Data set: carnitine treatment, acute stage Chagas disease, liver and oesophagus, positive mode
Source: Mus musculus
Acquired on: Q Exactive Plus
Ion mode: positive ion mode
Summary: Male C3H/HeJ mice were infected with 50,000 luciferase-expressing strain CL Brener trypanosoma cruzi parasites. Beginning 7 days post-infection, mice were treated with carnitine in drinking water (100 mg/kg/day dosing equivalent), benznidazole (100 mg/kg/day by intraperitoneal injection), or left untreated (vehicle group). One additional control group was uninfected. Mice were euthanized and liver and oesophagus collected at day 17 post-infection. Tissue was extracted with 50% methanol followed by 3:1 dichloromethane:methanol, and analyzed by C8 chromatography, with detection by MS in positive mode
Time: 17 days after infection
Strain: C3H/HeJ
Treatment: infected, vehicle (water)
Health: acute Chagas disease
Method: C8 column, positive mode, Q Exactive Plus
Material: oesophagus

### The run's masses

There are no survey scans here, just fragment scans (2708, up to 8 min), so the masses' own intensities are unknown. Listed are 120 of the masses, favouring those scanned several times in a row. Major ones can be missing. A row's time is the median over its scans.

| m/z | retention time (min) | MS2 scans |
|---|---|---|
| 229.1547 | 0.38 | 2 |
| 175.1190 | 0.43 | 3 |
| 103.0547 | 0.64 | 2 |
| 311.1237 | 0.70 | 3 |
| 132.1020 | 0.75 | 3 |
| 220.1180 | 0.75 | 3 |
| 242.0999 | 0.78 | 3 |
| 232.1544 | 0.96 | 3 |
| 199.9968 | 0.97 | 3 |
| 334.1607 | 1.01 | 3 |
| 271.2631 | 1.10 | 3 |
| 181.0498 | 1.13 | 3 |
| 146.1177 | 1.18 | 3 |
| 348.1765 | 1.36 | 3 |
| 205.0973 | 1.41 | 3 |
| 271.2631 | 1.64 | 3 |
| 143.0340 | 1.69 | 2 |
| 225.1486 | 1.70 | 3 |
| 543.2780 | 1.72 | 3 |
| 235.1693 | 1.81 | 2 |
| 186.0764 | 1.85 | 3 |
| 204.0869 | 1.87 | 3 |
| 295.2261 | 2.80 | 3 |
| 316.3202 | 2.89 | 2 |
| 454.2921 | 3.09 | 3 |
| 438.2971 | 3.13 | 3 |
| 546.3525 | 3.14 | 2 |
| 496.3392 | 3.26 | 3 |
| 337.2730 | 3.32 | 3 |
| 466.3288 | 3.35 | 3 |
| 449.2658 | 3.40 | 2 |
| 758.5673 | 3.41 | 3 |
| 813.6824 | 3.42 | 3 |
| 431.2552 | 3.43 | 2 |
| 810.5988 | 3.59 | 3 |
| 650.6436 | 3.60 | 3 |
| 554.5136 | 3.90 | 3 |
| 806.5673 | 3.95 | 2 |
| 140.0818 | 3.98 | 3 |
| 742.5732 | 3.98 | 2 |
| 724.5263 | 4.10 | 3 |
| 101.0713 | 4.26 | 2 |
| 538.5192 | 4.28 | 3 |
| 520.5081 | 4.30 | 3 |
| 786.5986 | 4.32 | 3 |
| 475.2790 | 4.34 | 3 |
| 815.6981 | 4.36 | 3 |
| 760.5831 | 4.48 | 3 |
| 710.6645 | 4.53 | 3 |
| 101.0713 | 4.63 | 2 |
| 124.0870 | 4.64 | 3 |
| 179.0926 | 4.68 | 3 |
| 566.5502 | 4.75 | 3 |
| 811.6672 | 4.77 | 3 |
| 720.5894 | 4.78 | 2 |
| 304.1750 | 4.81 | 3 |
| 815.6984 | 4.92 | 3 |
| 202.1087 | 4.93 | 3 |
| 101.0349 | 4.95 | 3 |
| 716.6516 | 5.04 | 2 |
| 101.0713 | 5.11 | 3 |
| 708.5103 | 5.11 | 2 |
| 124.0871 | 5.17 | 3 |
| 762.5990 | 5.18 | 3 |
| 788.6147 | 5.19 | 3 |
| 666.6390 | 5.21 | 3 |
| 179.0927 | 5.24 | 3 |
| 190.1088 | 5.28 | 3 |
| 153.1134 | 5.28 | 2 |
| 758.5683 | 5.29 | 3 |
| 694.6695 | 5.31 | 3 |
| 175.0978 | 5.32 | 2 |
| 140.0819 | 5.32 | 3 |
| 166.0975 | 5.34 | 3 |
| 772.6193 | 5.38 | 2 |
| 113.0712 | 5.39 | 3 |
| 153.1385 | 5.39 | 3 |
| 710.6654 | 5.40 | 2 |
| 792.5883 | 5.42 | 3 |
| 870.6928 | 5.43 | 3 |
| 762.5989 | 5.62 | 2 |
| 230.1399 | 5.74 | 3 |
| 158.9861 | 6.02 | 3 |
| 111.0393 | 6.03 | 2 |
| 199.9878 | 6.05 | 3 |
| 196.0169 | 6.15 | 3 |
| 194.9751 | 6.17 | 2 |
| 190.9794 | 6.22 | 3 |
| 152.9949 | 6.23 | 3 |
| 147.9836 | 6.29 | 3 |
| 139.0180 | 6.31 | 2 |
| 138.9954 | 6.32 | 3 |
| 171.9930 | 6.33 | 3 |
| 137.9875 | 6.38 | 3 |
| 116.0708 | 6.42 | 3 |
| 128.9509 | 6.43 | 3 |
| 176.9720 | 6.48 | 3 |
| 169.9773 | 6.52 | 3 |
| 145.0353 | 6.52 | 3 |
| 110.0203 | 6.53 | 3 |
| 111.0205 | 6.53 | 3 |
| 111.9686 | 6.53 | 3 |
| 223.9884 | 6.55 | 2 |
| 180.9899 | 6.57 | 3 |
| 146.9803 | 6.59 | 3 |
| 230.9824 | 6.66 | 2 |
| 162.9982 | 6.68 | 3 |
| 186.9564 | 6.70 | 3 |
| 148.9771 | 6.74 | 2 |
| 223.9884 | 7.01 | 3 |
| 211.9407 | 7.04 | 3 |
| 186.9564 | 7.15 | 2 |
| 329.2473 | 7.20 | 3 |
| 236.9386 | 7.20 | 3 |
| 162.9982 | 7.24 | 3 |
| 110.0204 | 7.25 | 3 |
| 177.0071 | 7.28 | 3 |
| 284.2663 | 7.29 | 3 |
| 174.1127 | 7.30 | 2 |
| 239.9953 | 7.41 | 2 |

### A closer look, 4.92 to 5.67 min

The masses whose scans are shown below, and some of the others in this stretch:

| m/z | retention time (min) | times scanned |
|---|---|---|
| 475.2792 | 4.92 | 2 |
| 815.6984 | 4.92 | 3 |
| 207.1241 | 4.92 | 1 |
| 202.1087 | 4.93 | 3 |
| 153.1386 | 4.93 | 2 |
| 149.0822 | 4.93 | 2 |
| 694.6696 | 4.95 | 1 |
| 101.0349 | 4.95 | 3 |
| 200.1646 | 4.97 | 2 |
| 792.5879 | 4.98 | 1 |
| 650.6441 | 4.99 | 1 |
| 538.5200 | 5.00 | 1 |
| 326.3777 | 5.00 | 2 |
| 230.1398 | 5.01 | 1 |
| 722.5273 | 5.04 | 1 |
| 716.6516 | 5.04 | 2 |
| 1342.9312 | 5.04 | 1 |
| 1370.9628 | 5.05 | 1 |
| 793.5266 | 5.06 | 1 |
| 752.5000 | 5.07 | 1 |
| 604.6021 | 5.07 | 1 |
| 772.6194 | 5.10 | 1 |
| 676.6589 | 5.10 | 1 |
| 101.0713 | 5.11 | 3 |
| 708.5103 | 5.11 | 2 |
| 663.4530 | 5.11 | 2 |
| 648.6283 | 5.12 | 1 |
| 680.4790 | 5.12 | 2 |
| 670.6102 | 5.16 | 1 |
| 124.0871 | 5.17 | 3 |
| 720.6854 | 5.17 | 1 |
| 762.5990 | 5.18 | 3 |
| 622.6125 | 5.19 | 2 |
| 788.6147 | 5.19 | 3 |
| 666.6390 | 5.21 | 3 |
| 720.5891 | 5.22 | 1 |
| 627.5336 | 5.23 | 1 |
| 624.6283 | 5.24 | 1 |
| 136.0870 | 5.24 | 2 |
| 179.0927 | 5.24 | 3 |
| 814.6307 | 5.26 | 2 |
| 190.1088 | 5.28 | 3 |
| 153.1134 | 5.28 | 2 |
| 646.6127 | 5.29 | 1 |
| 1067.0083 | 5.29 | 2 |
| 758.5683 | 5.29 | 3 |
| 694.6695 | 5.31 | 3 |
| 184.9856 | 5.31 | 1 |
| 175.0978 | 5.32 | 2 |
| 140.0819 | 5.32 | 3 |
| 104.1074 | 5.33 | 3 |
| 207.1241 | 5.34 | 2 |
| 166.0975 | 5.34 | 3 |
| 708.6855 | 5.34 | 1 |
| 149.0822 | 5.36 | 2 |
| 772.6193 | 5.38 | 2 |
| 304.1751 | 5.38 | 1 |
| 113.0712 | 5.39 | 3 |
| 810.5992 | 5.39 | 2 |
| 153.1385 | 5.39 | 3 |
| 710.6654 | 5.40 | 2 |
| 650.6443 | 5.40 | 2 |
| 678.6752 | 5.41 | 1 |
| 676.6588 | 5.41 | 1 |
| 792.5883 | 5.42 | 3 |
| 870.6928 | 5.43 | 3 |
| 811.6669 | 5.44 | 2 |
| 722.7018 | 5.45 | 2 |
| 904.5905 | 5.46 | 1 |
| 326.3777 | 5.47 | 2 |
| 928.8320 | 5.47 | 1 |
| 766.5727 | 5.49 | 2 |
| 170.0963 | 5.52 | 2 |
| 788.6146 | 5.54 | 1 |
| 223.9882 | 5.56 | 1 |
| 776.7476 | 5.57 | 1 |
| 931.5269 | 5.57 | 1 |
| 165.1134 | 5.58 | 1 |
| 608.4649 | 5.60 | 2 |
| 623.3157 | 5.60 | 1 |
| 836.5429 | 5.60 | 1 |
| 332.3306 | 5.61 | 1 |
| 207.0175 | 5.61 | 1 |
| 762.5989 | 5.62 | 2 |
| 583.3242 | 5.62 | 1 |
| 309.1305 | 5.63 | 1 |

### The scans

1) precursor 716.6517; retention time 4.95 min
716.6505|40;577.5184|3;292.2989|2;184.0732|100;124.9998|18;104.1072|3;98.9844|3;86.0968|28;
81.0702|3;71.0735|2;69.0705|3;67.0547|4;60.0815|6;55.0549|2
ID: Fragments with one fitting formula: 86.0968 C5H12N+, 60.0815 C3H10N+.

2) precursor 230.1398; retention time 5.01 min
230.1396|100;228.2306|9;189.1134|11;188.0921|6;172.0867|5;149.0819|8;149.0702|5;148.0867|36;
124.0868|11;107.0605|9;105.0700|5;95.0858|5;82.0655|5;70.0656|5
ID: The ion is C12H16N5+.
Peaks:
- 230.1396: C12H16N5+ precursor
- 189.1134: C10H13N4+ loss of C2H3N
- 172.0867: C10H10N3+ loss of C2H6N2
- 149.0819: C7H9N4+ loss of C5H7N
- 149.0702: C6H7N5+•
- 148.0867: C8H10N3+ loss of C4H6N2
- 124.0868: C6H10N3+
- 107.0605: C6H7N2+
- 105.0700: C8H9+
- 95.0858: C7H11+
- 82.0655: C5H8N+
- 70.0656: C4H8N+

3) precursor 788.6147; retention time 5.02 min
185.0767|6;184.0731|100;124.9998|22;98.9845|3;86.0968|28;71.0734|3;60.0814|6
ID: Lipid: PC 36:1 (C44H86NO8P, [M+H]+). Only the total of carbons and double bonds is known.
Peaks:
- 184.0731: C5H15NO4P+
- 124.9998: C2H6O4P+
- 86.0968: C5H12N+
- 60.0814: C3H10N+

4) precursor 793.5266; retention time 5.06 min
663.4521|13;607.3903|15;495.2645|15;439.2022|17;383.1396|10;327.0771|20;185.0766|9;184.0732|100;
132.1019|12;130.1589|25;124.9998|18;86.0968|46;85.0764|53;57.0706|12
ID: Fragments with one fitting formula: 130.1589 C8H20N+, 86.0968 C5H12N+, 85.0764 C4H9N2+, 57.0706 C4H9+.

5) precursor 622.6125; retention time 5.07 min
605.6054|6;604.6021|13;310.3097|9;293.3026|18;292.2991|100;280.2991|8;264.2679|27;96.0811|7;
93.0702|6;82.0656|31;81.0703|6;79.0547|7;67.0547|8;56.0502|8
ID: Likely formula C40H79NO3 ([M+H]+, ion C40H80NO3+).
Peaks:
- 604.6021: C40H78NO2+ loss of H2O
- 310.3097: C20H40NO+
- 292.2991: C20H38N+
- 264.2679: C18H34N+
- 96.0811: C6H10N+
- 93.0702: C7H9+
- 82.0656: C5H8N+
- 81.0703: C6H9+
- 79.0547: C6H7+
- 67.0547: C5H7+
- 56.0502: C3H6N+

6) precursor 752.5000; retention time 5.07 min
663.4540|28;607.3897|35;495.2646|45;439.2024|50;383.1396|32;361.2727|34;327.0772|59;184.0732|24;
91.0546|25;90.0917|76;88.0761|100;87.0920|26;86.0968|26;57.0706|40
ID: Fragments with one fitting formula: 91.0546 C7H7+, 90.0917 C4H12NO+, 88.0761 C4H10NO+, 87.0920 C4H11N2+, 86.0968 C5H12N+, 57.0706 C4H9+. Often a marker: 91.0546 (benzyl or tropylium); isomers are possible.

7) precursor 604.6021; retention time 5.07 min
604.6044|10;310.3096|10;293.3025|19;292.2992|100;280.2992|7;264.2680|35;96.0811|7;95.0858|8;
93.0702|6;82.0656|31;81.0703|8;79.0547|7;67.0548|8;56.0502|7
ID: Level 3: Cer 40:1;O2 | C40H79NO3 | [M+H-H2O]+.
Peaks:
- 604.6044: C40H78NO2+ precursor
- 310.3096: C20H40NO+
- 292.2992: C20H38N+
- 280.2992: C19H38N+
- 264.2680: C18H34N+
- 96.0811: C6H10N+
- 95.0858: C7H11+
- 93.0702: C7H9+
- 82.0656: C5H8N+
- 81.0703: C6H9+
- 79.0547: C6H7+
- 67.0548: C5H7+
- 56.0502: C3H6N+

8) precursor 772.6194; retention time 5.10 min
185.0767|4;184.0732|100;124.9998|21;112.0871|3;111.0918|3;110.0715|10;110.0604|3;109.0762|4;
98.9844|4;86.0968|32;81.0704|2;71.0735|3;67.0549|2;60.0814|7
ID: ether phosphatidylcholine; PC O-36:2; C44H86NO7P; [M+H]+. Sum composition; the individual chains are not resolved.
Peaks:
- 184.0732: C5H15NO4P+
- 124.9998: C2H6O4P+
- 86.0968: C5H12N+
- 60.0814: C3H10N+

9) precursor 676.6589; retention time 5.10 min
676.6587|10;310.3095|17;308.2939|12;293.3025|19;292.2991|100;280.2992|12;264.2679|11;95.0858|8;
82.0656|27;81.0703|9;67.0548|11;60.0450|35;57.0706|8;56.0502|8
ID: The ion is C44H86NO3+. Class: Sphingolipids.
Peaks:
- 676.6587: C44H86NO3+ precursor
- 308.2939: C20H38NO+
- 292.2991: C20H38N+
- 280.2992: C19H38N+
- 264.2679: C18H34N+
- 95.0858: C7H11+
- 82.0656: C5H8N+
- 81.0703: C6H9+
- 67.0548: C5H7+
- 60.0450: C2H6NO+
- 57.0706: C4H9+
- 56.0502: C3H6N+

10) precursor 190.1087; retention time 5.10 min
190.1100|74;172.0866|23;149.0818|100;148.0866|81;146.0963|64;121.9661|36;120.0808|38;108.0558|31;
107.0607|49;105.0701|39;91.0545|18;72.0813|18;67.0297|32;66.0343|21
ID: The ion is C9H12N5+.
Peaks:
- 190.1100: C9H12N5+ precursor
- 149.0818: C7H9N4+ loss of C2H3N
- 148.0866: C8H10N3+ loss of CH2N2
- 108.0558: C5H6N3+ loss of C4H6N2
- 107.0607: C6H7N2+ loss of C3H5N3
- 67.0297: C3H3N2+
- 66.0343: C4H4N+

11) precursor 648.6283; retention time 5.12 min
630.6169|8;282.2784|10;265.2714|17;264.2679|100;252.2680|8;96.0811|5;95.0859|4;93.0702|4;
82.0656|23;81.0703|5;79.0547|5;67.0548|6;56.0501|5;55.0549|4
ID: The fragments point to ceramide: Cer 18:1;O2/24:1, C42H81NO3, [M+H]+.
Peaks:
- 630.6169: C42H80NO2+ loss of H2O
- 282.2784: C18H36NO+
- 264.2679: C18H34N+
- 252.2680: C17H34N+
- 96.0811: C6H10N+
- 95.0859: C7H11+
- 93.0702: C7H9+
- 82.0656: C5H8N+
- 81.0703: C6H9+
- 79.0547: C6H7+
- 67.0548: C5H7+
- 56.0501: C3H6N+
- 55.0549: C4H7+

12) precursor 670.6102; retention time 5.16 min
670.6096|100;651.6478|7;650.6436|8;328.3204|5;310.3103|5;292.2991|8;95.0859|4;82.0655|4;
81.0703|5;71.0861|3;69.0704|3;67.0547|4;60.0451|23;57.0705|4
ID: Appears at about the same time as scan 11, and together they fit one molecule, C42H81NO3, as [M+H]+ there and [M+Na]+ here. [M+Na]+ of Cer 42:2;O2, C42H81NO3. Another ion of the same compound would help confirm this.
Peaks:
- 670.6096: C42H81NNaO3+ precursor
- 328.3204: C20H42NO2+
- 310.3103: C20H40NO+
- 95.0859: C7H11+
- 82.0655: C5H8N+
- 81.0703: C6H9+
- 71.0861: C5H11+
- 69.0704: C5H9+
- 67.0547: C5H7+
- 60.0451: C2H6NO+
- 57.0705: C4H9+

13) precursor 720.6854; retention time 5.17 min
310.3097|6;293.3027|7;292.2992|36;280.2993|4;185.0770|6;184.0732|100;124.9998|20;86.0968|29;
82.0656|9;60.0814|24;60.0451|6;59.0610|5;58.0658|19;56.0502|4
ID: Fragments with one fitting formula: 86.0968 C5H12N+, 82.0656 C5H8N+, 60.0814 C3H10N+, 60.0451 C2H6NO+, 59.0610 C2H7N2+, 58.0658 C3H8N+.

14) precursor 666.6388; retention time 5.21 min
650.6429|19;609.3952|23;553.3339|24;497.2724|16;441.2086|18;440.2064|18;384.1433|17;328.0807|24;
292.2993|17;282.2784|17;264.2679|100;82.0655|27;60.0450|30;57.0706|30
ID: A weak lead: Cer 42:1;O3, C42H83NO4, [M+H]+.
Peaks:
- 292.2993: C20H38N+
- 282.2784: C18H36NO+
- 264.2679: C18H34N+
- 82.0655: C5H8N+
- 60.0450: C2H6NO+
- 57.0706: C4H9+

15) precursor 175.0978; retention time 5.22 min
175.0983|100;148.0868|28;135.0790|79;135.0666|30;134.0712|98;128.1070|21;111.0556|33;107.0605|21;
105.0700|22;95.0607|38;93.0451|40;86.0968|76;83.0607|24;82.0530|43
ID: The ion is C9H11N4+.
Peaks:
- 175.0983: C9H11N4+ precursor
- 148.0868: C8H10N3+ loss of HCN
- 135.0790: C7H9N3+•
- 135.0666: C6H7N4+ loss of C3H4
- 134.0712: C7H8N3+ loss of C2H3N
- 107.0605: C6H7N2+ loss of C3H4N2
- 95.0607: C5H7N2+ loss of C4H4N2
- 93.0451: C5H5N2+ loss of C4H6N2
- 83.0607: C4H7N2+ loss of C5H4N2

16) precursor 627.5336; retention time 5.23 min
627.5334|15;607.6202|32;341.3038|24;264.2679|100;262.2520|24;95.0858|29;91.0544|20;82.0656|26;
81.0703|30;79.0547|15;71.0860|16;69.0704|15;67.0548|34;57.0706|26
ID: Best ion formula, uncertain: C41H71O4+. The call may need more than this one scan.

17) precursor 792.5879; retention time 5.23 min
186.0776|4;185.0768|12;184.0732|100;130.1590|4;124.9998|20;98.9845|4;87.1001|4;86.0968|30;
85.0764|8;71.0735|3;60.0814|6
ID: Level 3: PC O-38:6 | C46H82NO7P | [M+H]+.
Peaks:
- 184.0732: C5H15NO4P+
- 130.1590: C8H20N+
- 124.9998: C2H6O4P+
- 86.0968: C5H12N+
- 60.0814: C3H10N+

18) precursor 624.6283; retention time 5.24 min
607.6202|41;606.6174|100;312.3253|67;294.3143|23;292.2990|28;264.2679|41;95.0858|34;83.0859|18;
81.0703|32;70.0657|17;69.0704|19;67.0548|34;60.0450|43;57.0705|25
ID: A weak lead: Cer 40:0;O2, C40H81NO3, [M+H]+.
Peaks:
- 606.6174: C40H80NO2+ loss of H2O
- 312.3253: C20H42NO+
- 264.2679: C18H34N+
- 95.0858: C7H11+
- 83.0859: C6H11+
- 81.0703: C6H9+
- 70.0657: C4H8N+
- 69.0704: C5H9+
- 67.0548: C5H7+
- 60.0450: C2H6NO+
- 57.0705: C4H9+

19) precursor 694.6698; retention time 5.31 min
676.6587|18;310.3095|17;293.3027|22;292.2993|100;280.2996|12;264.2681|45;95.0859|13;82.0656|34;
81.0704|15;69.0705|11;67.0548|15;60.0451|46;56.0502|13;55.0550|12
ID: Likely formula C44H87NO4 ([M+H]+, ion C44H88NO4+). Class: Sphingolipids.
Peaks:
- 676.6587: C44H86NO3+ loss of H2O
- 292.2993: C20H38N+
- 280.2996: C19H38N+
- 264.2681: C18H34N+
- 95.0859: C7H11+
- 82.0656: C5H8N+
- 81.0704: C6H9+
- 69.0705: C5H9+
- 67.0548: C5H7+
- 60.0451: C2H6NO+
- 56.0502: C3H6N+
- 55.0550: C4H7+

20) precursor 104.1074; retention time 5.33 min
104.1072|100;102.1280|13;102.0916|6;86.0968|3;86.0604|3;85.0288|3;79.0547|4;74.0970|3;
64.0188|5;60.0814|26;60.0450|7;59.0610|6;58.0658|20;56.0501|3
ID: The ion is C5H14NO+. May be an in-source fragment.
Peaks:
- 104.1072: C5H14NO+ precursor
- 86.0968: C5H12N+ loss of H2O
- 74.0970: C4H12N+ loss of CH2O
- 60.0814: C3H10N+ loss of C2H4O
- 60.0450: C2H6NO+ loss of C3H8
- 58.0658: C3H8N+ loss of C2H6O
- 56.0501: C3H6N+

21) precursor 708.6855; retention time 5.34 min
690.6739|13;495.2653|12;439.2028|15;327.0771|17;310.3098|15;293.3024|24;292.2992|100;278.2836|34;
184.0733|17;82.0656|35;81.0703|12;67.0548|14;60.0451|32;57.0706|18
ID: Likely formula C45H89NO4 ([M+H]+, ion C45H90NO4+). Class: Sphingolipids.
Peaks:
- 310.3098: C20H40NO+
- 292.2992: C20H38N+
- 278.2836: C19H36N+
- 82.0656: C5H8N+
- 81.0703: C6H9+
- 67.0548: C5H7+
- 60.0451: C2H6NO+
- 57.0706: C4H9+

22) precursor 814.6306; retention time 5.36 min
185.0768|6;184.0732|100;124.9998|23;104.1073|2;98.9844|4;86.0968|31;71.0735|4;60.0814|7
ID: Lipid: PC 38:2 (C46H88NO8P, [M+H]+). Only the total of carbons and double bonds is known.
Peaks:
- 184.0732: C5H15NO4P+
- 124.9998: C2H6O4P+
- 86.0968: C5H12N+
- 60.0814: C3H10N+

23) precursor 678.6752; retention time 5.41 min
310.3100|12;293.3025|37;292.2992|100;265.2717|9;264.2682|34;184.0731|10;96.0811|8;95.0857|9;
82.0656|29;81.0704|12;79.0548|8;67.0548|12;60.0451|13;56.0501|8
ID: ceramide; Cer 44:1;O2; C44H87NO3; [M+H]+. Only the total of carbons and double bonds is known.
Peaks:
- 310.3100: C20H40NO+
- 292.2992: C20H38N+
- 264.2682: C18H34N+
- 96.0811: C6H10N+
- 95.0857: C7H11+
- 82.0656: C5H8N+
- 81.0704: C6H9+
- 79.0548: C6H7+
- 67.0548: C5H7+
- 60.0451: C2H6NO+
- 56.0501: C3H6N+

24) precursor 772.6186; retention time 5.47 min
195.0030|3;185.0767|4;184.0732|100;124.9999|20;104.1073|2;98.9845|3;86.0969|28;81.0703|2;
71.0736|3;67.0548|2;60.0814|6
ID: [M+H]+ of PC O-36:2, C44H86NO7P (rule-based lipid annotation).
Peaks:
- 184.0732: C5H15NO4P+
- 124.9999: C2H6O4P+
- 86.0969: C5H12N+
- 60.0814: C3H10N+

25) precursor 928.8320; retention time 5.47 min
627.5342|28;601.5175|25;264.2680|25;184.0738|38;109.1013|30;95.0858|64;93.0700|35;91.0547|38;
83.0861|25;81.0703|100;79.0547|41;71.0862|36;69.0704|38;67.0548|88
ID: The ion is best explained as C59H110NO6+.
Peaks:
- 627.5342: C41H71O4+
- 601.5175: C39H69O4+
- 264.2680: C18H34N+
- 109.1013: C8H13+
- 95.0858: C7H11+
- 93.0700: C7H9+
- 91.0547: C7H7+
- 83.0861: C6H11+
- 81.0703: C6H9+
- 79.0547: C6H7+
- 71.0862: C5H11+
- 69.0704: C5H9+
- 67.0548: C5H7+

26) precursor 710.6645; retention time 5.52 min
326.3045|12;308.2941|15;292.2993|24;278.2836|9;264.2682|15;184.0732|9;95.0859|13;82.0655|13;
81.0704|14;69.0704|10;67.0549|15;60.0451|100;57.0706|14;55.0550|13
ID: Best ion formula, uncertain: C44H88NO5+.
Peaks:
- 326.3045: C20H40NO2+
- 308.2941: C20H38NO+
- 292.2993: C20H38N+
- 278.2836: C19H36N+
- 264.2682: C18H34N+
- 95.0859: C7H11+
- 82.0655: C5H8N+
- 81.0704: C6H9+
- 69.0704: C5H9+
- 67.0549: C5H7+
- 60.0451: C2H6NO+
- 57.0706: C4H9+
- 55.0550: C4H7+

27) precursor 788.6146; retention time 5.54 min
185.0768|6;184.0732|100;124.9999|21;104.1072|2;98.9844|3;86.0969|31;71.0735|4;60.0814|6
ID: PC 36:1, C44H86NO8P, [M+H]+; phosphatidylcholine by its class-specific fragments.
Peaks:
- 184.0732: C5H15NO4P+
- 124.9999: C2H6O4P+
- 86.0969: C5H12N+
- 60.0814: C3H10N+

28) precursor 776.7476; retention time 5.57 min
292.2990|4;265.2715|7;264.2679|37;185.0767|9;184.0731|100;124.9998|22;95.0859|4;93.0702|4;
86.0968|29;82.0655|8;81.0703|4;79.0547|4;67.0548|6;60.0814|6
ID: Fragments with one fitting formula: 86.0968 C5H12N+, 82.0655 C5H8N+, 67.0548 C5H7+, 60.0814 C3H10N+.

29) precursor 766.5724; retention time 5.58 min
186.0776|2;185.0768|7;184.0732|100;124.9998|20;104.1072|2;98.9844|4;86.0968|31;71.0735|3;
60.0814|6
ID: Level 3: PC O-36:5 | C44H80NO7P | [M+H]+. Only the total of carbons and double bonds is known.
Peaks:
- 184.0732: C5H15NO4P+
- 124.9998: C2H6O4P+
- 86.0968: C5H12N+
- 60.0814: C3H10N+

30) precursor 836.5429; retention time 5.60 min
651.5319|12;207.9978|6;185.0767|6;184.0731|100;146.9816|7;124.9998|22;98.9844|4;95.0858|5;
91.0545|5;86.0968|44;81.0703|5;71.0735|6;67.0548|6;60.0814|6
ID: A weak lead: PS 40:6, C46H78NO10P, [M+H]+. This scan alone may not settle the call.
Peaks:
- 184.0731: C5H15NO4P+
- 124.9998: C2H6O4P+
- 98.9844: H4O4P+
- 95.0858: C7H11+
- 91.0545: C7H7+
- 86.0968: C5H12N+
- 81.0703: C6H9+
- 67.0548: C5H7+
- 60.0814: C3H10N+

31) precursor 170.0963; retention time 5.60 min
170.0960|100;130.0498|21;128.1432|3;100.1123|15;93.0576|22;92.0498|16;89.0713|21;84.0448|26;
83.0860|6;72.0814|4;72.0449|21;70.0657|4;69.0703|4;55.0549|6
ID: The ion is C12H12N+.

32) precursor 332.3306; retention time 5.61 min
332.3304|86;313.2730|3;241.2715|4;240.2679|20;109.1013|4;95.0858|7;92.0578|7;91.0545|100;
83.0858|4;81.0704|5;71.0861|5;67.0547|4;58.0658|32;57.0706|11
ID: Benzyl-dimethyl-tetradecylammonium, CCCCCCCCCCCCCC[N+](C)(C)Cc1ccccc1 or a close isomer (C23H42N, [M]+). Class: Benzene and substituted derivatives.
Possible structures for C23H42N [M]+ (probability):
- 0.47 Benzyl-dimethyl-tetradecylammonium, CCCCCCCCCCCCCC[N+](C)(C)Cc1ccccc1
- 0.53 something else
Peaks:
- 332.3304: C23H42N+ precursor
- 240.2679: C16H34N+ loss of C7H8
- 95.0858: C7H11+
- 91.0545: C7H7+
- 81.0704: C6H9+
- 71.0861: C5H11+
- 58.0658: C3H8N+
- 57.0706: C4H9+

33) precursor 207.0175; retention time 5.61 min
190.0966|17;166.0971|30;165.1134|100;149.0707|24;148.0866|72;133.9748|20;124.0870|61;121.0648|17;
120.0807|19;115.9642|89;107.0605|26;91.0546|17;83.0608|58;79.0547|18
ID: Likely inorganic or metal-containing ion. This scan alone may not settle the call.

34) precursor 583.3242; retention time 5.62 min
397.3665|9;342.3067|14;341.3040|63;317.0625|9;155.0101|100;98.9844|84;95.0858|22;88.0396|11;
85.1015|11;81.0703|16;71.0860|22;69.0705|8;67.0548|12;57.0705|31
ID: Probably LPI 18:0, C27H53O12P, as [M+H-H2O]+.
Peaks:
- 397.3665: C25H49O3+
- 317.0625: C9H18O10P+
- 155.0101: C3H8O5P+
- 98.9844: H4O4P+
- 95.0858: C7H11+
- 85.1015: C6H13+
- 81.0703: C6H9+
- 71.0860: C5H11+
- 69.0705: C5H9+
- 67.0548: C5H7+
- 57.0705: C4H9+

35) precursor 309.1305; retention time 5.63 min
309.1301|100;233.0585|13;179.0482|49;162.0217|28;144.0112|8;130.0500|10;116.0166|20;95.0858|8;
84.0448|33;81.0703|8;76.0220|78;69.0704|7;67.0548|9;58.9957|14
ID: Best ion formula, uncertain: C11H21N2O8+. The call may need more than this one scan. Some main peaks are unassigned, so the spectrum may be mixed.

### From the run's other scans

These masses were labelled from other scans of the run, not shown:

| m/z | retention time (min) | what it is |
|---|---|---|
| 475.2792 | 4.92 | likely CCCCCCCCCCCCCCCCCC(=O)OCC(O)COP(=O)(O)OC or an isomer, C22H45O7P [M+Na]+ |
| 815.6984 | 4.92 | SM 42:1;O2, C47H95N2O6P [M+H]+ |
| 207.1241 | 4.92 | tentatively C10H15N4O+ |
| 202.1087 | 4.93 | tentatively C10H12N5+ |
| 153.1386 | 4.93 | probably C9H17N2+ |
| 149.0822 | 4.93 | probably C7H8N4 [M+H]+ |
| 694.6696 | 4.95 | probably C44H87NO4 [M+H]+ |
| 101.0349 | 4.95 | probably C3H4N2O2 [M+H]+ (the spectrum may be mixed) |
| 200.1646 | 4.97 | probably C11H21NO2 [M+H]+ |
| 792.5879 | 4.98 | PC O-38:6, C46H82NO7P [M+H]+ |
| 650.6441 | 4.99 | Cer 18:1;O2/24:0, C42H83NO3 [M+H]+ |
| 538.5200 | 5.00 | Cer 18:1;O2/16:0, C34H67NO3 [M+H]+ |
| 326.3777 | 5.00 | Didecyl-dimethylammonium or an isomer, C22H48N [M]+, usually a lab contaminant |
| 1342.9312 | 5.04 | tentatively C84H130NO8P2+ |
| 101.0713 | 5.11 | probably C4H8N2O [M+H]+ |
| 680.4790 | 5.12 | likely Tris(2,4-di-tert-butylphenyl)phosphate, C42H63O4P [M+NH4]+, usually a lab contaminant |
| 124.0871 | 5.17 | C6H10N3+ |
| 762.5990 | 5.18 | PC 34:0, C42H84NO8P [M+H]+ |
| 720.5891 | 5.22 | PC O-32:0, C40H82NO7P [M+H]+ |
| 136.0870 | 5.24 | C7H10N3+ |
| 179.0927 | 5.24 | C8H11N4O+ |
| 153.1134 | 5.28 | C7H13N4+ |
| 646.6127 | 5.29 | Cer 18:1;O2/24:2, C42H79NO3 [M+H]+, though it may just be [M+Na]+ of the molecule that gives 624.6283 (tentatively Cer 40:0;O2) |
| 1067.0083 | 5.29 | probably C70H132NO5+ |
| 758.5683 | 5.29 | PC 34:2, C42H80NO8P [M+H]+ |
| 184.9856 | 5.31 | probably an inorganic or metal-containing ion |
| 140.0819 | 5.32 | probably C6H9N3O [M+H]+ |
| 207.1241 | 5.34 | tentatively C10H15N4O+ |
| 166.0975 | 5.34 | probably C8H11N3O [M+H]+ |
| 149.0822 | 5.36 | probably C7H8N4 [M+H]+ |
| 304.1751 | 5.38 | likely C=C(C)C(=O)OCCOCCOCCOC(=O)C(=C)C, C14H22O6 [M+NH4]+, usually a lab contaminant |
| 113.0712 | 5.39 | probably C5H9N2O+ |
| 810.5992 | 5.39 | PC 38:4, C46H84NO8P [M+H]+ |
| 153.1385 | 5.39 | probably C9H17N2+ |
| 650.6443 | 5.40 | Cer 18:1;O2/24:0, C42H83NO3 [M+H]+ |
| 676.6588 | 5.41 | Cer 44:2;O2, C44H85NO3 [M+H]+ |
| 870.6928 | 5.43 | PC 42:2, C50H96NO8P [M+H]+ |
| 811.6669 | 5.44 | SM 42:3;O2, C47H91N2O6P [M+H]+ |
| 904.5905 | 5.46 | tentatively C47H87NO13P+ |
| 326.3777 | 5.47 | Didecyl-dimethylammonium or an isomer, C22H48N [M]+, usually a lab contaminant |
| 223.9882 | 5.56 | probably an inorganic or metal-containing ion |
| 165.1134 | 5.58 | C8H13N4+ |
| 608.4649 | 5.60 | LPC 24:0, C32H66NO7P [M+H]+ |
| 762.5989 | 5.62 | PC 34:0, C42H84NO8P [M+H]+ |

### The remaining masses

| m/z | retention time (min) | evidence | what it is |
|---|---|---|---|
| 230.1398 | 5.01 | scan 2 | C12H16N5+ |
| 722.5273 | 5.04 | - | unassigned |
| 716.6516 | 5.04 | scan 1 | unassigned |
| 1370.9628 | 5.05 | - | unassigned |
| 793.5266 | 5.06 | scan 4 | unassigned |
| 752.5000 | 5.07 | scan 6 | unassigned |
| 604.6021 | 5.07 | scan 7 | Cer 40:1;O2, C40H79NO3 [M+H-H2O]+ |
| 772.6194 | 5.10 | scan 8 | PC O-36:2, C44H86NO7P [M+H]+ |
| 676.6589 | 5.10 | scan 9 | C44H86NO3+ |
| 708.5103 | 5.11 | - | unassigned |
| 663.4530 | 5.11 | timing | probably [M+H]+ of the molecule that gives 680.4790 (likely Tris(2,4-di-tert-butylphenyl)phosphate), usually a lab contaminant |
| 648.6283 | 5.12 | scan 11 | Cer 18:1;O2/24:1, C42H81NO3 [M+H]+ |
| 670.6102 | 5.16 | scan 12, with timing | probably [M+Na]+ of the molecule that gives 648.6283 (Cer 18:1;O2/24:1) |
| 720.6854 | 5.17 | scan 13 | unassigned |
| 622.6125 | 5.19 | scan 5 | probably C40H79NO3 [M+H]+ |
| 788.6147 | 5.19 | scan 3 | PC 36:1, C44H86NO8P [M+H]+ |
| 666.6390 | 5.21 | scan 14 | tentatively Cer 42:1;O3, C42H83NO4 [M+H]+ |
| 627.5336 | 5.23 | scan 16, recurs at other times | tentatively C41H71O4+ (perhaps background, or a peak's tail) |
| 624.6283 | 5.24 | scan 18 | tentatively Cer 40:0;O2, C40H81NO3 [M+H]+ |
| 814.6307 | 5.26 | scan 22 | PC 38:2, C46H88NO8P [M+H]+ |
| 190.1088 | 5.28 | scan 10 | C9H12N5+ |
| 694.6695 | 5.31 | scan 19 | probably C44H87NO4 [M+H]+ |
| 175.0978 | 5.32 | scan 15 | C9H11N4+ |
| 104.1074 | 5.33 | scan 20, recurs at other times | C5H14NO+ (perhaps background, or a peak's tail) |
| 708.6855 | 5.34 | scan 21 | probably C45H89NO4 [M+H]+ |
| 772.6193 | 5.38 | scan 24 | PC O-36:2, C44H86NO7P [M+H]+ |
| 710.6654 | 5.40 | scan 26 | tentatively C44H88NO5+ |
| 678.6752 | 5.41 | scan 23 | Cer 44:1;O2, C44H87NO3 [M+H]+ |
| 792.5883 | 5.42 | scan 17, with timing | PC O-38:6, C46H82NO7P [M+H]+, though it may just be [M+H-H2O]+ of the molecule that gives 810.5992 (PC 38:4) |
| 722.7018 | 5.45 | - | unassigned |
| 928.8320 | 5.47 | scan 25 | C59H110NO6+ |
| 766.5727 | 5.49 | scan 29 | PC O-36:5, C44H80NO7P [M+H]+ |
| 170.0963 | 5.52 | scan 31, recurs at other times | probably C12H12N+ (perhaps background, or a peak's tail) |
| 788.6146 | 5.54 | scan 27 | PC 36:1, C44H86NO8P [M+H]+ |
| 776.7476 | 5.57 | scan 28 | unassigned |
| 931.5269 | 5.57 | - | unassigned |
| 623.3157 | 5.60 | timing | probably [M+Na]+ of the molecule that gives 583.3242 (likely LPI 18:0) |
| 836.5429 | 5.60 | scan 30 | tentatively PS 40:6, C46H78NO10P [M+H]+ |
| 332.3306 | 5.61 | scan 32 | Benzyl-dimethyl-tetradecylammonium or an isomer, C23H42N [M]+, usually a lab contaminant |
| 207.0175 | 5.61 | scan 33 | probably an inorganic or metal-containing ion |
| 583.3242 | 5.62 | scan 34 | likely LPI 18:0, C27H53O12P [M+H-H2O]+ |
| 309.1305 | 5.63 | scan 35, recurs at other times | tentatively C11H21N2O8+ (the spectrum may be mixed) (perhaps background, or a peak's tail) |

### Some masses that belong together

- At 5.12 min, 2 masses probably come from one molecule, Cer 18:1;O2/24:1 (C42H81NO3): 648.6283 [M+H]+ and 670.6102 [M+Na]+.
- At 5.12 min, 2 masses probably come from one molecule, likely Tris(2,4-di-tert-butylphenyl)phosphate (C42H63O4P), usually a lab contaminant: 680.4790 [M+NH4]+ and 663.4530 [M+H]+.
- At 5.62 min, 2 masses probably come from one molecule, likely LPI 18:0 (C27H53O12P): 583.3242 [M+H-H2O]+ and 623.3157 [M+Na]+.